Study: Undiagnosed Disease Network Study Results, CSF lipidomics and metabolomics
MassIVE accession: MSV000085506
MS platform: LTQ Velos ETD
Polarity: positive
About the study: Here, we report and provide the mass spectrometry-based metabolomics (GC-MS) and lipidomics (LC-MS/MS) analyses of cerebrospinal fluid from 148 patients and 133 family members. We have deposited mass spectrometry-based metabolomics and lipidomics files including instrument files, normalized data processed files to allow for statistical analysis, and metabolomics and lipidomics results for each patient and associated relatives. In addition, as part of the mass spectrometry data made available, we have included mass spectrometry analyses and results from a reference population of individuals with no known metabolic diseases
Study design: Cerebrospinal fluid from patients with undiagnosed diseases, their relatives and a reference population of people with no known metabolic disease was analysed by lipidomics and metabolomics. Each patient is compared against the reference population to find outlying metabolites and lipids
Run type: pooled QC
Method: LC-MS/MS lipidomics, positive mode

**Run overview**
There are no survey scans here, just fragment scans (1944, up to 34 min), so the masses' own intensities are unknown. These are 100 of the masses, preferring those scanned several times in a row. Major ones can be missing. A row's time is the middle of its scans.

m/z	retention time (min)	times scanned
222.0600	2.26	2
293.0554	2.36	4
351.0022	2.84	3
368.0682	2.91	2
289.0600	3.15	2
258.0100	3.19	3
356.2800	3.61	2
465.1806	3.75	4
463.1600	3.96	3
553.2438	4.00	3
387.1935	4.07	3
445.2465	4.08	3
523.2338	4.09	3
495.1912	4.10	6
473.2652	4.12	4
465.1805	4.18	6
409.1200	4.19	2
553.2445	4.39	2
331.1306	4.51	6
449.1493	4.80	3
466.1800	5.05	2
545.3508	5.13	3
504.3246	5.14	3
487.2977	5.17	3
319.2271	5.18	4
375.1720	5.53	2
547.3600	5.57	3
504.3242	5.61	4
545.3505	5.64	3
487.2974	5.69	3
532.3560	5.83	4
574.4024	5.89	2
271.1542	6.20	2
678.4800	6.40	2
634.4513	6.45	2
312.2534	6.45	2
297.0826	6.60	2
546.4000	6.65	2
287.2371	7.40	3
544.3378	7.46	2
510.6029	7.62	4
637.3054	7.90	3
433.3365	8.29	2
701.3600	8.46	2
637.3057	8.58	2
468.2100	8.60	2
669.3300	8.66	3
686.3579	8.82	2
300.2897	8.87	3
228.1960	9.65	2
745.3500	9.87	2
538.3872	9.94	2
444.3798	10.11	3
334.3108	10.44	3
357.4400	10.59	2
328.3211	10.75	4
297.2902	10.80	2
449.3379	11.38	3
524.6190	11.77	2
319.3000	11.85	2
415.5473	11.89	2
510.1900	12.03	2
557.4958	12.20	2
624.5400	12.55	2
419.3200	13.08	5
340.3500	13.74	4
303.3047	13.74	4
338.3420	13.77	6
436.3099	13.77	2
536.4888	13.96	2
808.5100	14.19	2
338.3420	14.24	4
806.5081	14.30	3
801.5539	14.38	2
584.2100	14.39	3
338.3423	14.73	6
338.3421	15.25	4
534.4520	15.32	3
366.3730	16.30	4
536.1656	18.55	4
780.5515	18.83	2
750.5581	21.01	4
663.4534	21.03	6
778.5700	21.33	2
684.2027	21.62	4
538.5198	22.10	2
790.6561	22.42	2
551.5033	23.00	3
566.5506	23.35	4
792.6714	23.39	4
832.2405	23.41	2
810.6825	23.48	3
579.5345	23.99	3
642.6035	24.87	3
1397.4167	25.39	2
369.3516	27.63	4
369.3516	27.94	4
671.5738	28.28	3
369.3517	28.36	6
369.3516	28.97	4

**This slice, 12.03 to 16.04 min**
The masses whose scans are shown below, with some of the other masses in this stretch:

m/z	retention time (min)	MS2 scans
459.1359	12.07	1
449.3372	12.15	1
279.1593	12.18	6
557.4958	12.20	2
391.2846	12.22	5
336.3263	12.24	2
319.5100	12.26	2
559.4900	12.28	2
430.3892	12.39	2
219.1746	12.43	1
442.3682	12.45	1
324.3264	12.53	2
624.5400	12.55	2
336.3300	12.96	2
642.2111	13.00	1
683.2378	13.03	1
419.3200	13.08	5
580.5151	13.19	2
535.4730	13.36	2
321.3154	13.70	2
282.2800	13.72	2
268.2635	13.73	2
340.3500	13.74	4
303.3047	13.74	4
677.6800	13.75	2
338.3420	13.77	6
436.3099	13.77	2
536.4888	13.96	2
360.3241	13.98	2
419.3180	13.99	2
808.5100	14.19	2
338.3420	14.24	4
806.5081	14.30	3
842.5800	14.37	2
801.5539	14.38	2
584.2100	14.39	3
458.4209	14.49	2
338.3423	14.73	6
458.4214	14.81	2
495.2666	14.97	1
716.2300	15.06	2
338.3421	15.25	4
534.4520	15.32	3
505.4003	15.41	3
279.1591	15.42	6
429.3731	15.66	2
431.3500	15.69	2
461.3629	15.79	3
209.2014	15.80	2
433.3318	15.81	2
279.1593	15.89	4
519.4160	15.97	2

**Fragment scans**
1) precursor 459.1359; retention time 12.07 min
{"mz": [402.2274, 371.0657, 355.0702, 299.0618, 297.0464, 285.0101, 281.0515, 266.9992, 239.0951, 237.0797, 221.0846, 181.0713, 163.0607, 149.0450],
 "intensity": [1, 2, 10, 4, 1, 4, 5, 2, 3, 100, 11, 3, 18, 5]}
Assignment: Small ions: 163.0607 C6H11O5+. Commonly read as 163.0607 (hexose oxonium), though other structures fit. Formula candidates: C17H31O10S2+, score 0.11.

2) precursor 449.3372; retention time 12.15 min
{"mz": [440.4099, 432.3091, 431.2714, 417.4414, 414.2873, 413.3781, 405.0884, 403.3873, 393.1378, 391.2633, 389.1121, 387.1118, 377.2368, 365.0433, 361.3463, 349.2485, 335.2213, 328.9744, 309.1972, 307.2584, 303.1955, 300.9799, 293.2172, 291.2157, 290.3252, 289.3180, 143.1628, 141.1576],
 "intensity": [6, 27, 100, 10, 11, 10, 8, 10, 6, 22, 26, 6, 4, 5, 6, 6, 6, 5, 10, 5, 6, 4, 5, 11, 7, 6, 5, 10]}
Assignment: Tentative composition C26H45N2O4+. This scan alone may not settle the call.

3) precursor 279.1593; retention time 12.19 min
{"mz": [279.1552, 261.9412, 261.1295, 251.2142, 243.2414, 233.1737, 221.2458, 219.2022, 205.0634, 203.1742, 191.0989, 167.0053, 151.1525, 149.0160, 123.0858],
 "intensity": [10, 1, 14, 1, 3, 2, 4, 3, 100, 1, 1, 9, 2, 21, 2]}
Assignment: Composition C16H23O4+; not identified further. This scan alone may not settle the call. Some main peaks are unassigned, so the spectrum may be mixed.

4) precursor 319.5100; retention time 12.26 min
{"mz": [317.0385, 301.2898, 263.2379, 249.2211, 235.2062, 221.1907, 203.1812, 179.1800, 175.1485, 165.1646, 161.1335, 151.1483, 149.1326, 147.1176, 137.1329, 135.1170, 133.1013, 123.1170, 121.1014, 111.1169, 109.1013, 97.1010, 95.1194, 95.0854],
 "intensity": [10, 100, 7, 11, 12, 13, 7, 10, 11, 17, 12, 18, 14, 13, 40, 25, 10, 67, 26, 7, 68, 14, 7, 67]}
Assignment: Small ions: 111.1169 C8H15+, 109.1013 C8H13+, 97.1010 C7H13+, 95.0854 C7H11+.

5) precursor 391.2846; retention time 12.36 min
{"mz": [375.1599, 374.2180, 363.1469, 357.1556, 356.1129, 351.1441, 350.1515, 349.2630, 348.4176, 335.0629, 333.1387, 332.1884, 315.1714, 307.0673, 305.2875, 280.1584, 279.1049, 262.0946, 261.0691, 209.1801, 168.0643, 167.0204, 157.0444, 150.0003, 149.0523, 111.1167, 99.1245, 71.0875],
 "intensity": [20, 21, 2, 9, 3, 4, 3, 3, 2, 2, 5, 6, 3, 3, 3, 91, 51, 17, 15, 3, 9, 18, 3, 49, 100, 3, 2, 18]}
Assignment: Tentative composition C24H39O4+. This scan alone may not settle the call. Some main peaks are unassigned, so the spectrum may be mixed.

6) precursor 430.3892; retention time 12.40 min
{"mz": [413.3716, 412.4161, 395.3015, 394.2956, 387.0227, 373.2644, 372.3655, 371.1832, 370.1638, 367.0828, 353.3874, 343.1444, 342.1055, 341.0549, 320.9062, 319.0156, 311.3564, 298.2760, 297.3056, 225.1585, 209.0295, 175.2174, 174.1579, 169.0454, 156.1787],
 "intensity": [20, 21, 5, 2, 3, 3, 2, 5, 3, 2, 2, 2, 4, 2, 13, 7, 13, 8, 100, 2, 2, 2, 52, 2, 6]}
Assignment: Composition C25H52NO4+; not identified further. This scan alone may not settle the call.

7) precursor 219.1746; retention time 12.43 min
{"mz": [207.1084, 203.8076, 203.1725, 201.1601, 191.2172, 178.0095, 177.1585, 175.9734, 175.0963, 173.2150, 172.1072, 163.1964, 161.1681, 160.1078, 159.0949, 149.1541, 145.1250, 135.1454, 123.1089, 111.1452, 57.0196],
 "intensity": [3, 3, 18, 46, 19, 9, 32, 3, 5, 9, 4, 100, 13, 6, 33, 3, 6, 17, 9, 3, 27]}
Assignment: Tentative composition C15H23O+. This scan alone may not settle the call.

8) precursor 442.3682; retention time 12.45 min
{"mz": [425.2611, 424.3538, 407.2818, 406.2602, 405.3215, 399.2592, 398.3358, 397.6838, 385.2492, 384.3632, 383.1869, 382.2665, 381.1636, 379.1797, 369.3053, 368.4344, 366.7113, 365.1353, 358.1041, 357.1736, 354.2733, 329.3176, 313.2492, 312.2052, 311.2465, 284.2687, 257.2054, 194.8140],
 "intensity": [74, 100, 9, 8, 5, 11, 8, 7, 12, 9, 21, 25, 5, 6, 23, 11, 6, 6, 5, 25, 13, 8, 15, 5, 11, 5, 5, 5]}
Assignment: Tentative composition C29H48NO2+.

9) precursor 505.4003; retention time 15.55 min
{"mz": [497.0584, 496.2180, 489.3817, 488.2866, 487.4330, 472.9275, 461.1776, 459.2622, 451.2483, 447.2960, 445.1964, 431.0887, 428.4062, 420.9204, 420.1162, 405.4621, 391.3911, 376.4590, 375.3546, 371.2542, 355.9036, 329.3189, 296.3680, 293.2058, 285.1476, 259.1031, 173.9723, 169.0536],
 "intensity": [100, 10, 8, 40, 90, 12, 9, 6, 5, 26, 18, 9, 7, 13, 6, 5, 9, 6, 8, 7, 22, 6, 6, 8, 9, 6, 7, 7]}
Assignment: Tentative composition C30H53N2O4+. This scan alone may not settle the call. Some main peaks are unassigned, so the spectrum may be mixed.

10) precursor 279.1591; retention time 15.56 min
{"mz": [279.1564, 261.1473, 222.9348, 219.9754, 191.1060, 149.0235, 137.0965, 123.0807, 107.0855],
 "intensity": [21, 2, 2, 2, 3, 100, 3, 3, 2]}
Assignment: [M+H]+ of C16H22O4; probably Dibutyl phthalate, CCCCOC(=O)c1ccccc1C(=O)OCCCC or a near isomer. Class: Benzene and substituted derivatives.
Peak assignments: 149.0235 = C8H5O3+; 279.1564 = C16H23O4+ (precursor)

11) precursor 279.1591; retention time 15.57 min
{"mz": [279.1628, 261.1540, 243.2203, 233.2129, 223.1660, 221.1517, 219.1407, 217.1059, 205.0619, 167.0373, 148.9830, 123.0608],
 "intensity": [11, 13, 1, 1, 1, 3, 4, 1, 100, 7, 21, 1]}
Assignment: Composition C16H23O4+; not identified further. This scan alone may not settle the call. Some main peaks are unassigned, so the spectrum may be mixed.

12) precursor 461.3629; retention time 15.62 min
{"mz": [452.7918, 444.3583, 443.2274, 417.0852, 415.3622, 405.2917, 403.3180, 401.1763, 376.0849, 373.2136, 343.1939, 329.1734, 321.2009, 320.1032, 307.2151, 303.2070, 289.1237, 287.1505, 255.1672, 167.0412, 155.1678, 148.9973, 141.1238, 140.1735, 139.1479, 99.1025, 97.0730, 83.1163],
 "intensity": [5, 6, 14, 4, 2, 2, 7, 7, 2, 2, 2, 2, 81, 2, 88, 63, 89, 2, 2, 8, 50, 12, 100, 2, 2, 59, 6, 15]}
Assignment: Composition C29H49O4+; not identified further. This scan alone may not settle the call. Some main peaks are unassigned, so the spectrum may be mixed.

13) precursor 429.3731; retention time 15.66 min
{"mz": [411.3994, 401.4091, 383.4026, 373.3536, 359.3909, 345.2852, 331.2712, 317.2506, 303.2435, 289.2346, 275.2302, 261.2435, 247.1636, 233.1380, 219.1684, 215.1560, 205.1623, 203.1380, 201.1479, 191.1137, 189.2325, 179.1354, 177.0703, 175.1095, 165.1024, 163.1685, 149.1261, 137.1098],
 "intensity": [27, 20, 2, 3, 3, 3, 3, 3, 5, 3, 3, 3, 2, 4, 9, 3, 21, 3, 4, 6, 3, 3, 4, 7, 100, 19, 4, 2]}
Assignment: Composition C29H49O2+; not identified further. This scan alone may not settle the call. Some main peaks are unassigned, so the spectrum may be mixed.

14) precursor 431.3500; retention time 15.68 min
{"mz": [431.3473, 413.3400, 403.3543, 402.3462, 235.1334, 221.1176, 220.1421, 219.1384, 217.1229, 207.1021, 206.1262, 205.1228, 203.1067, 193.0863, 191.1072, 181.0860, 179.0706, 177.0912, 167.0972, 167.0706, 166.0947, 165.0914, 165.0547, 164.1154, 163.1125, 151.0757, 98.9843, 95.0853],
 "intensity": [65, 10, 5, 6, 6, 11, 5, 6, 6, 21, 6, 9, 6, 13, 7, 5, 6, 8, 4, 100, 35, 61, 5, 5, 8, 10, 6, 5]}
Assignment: Small ions: 167.0706 C9H11O3+, 165.0914 C10H13O2+, 163.1125 C11H15O+, 151.0757 C9H11O2+.

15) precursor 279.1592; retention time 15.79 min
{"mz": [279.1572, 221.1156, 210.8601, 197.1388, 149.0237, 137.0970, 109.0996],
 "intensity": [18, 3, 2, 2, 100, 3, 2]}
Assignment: Tentatively Dibutyl phthalate, CCCCOC(=O)c1ccccc1C(=O)OCCCC or a related isomer (C16H22O4, [M+H]+). Class: Benzene and substituted derivatives.
Peak assignments: 149.0237 = C8H5O3+; 279.1572 = C16H23O4+ (precursor)

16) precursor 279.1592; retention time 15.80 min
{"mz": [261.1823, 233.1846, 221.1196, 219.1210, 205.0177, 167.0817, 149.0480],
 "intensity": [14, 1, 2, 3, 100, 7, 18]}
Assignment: Composition C16H23O4+; not identified further. This scan alone may not settle the call. Some main peaks are unassigned, so the spectrum may be mixed.

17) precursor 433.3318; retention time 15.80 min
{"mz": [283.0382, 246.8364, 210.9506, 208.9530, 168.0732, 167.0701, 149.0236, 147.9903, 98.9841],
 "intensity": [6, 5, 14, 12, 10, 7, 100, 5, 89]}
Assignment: Tentative composition C27H45O4+.

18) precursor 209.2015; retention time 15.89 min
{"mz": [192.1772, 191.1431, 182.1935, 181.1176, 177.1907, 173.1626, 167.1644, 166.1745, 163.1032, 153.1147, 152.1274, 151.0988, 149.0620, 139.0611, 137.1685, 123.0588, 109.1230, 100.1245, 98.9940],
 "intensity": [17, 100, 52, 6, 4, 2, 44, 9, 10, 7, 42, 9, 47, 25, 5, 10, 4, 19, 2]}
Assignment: Tentative composition C13H25N2+. This spectrum alone may not be enough to confirm it.

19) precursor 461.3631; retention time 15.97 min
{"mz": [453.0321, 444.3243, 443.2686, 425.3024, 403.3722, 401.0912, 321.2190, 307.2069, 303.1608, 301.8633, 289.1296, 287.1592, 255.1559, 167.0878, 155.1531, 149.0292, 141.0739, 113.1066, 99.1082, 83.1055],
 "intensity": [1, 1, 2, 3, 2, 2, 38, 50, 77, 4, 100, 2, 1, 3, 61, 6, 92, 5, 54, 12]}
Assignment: Composition C29H49O4+; not identified further. This scan alone may not settle the call. Some main peaks are unassigned, so the spectrum may be mixed.

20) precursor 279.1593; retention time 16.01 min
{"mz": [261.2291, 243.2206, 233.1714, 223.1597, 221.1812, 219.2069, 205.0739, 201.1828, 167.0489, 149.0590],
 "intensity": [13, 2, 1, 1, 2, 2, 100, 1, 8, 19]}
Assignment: Composition C16H23O4+; not identified further. This scan alone may not settle the call. Some main peaks are unassigned, so the spectrum may be mixed.

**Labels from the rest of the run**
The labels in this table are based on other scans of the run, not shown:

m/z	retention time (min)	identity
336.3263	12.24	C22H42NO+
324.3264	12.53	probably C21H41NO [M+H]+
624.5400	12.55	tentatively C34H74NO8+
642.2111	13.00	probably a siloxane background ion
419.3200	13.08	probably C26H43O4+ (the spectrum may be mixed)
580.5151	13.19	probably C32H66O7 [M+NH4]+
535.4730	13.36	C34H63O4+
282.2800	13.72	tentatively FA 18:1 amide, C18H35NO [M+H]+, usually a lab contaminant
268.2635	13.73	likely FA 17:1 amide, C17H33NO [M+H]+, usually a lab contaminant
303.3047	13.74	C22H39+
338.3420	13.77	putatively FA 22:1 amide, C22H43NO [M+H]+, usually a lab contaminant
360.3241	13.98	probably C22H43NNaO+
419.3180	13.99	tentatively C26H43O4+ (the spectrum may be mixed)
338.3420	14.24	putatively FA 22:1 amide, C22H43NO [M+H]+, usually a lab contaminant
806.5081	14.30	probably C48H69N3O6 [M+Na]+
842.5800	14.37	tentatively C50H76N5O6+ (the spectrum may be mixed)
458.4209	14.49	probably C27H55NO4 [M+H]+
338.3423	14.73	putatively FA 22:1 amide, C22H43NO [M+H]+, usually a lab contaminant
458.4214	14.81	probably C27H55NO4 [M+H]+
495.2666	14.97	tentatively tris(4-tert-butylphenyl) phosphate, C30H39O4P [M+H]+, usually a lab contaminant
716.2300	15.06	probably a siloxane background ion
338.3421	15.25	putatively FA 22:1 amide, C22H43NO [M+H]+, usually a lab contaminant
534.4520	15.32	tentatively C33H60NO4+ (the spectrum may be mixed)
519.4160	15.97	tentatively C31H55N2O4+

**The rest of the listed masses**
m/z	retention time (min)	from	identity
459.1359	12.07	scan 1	no label
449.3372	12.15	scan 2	tentatively C26H45N2O4+
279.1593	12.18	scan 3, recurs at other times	probably C16H23O4+ (the spectrum may be mixed) (perhaps background, or a peak's tail)
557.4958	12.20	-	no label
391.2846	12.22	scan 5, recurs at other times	tentatively C24H39O4+ (the spectrum may be mixed) (perhaps background, or a peak's tail)
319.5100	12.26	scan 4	no label
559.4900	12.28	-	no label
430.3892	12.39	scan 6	probably C25H52NO4+
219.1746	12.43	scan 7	tentatively C15H23O+
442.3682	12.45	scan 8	tentatively C29H48NO2+
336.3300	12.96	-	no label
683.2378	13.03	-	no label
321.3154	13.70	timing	probably [M+H-NH3]+ of the molecule that gives 338.3420 (putatively FA 22:1 amide), usually a lab contaminant
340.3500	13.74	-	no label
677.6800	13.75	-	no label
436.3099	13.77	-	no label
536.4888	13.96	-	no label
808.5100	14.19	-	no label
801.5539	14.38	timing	probably [M+NH4]+ of the molecule that gives 806.5081 (C48H69N3O6)
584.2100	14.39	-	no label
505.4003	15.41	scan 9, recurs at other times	tentatively C30H53N2O4+ (the spectrum may be mixed) (perhaps background, or a peak's tail)
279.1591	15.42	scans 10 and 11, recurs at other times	likely Dibutyl phthalate or an isomer, C16H22O4 [M+H]+, usually a lab contaminant (perhaps background, or a peak's tail)
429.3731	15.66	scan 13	probably C29H49O2+ (the spectrum may be mixed)
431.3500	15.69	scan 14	no label
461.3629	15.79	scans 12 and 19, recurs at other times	probably C29H49O4+ (the spectrum may be mixed) (perhaps background, or a peak's tail)
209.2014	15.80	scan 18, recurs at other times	tentatively C13H25N2+ (perhaps background, or a peak's tail)
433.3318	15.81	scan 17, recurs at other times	tentatively C27H45O4+ (perhaps background, or a peak's tail)
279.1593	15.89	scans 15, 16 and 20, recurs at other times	tentatively Dibutyl phthalate or an isomer, C16H22O4 [M+H]+, usually a lab contaminant (perhaps background, or a peak's tail)

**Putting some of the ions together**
- At 13.77 min, 2 masses probably come from one molecule, putatively FA 22:1 amide (C22H43NO), usually a lab contaminant: 338.3420 [M+H]+ and 321.3154 [M+H-NH3]+.
- At 14.30 min, 2 masses probably come from one molecule, C48H69N3O6: 806.5081 [M+Na]+ and 801.5539 [M+NH4]+.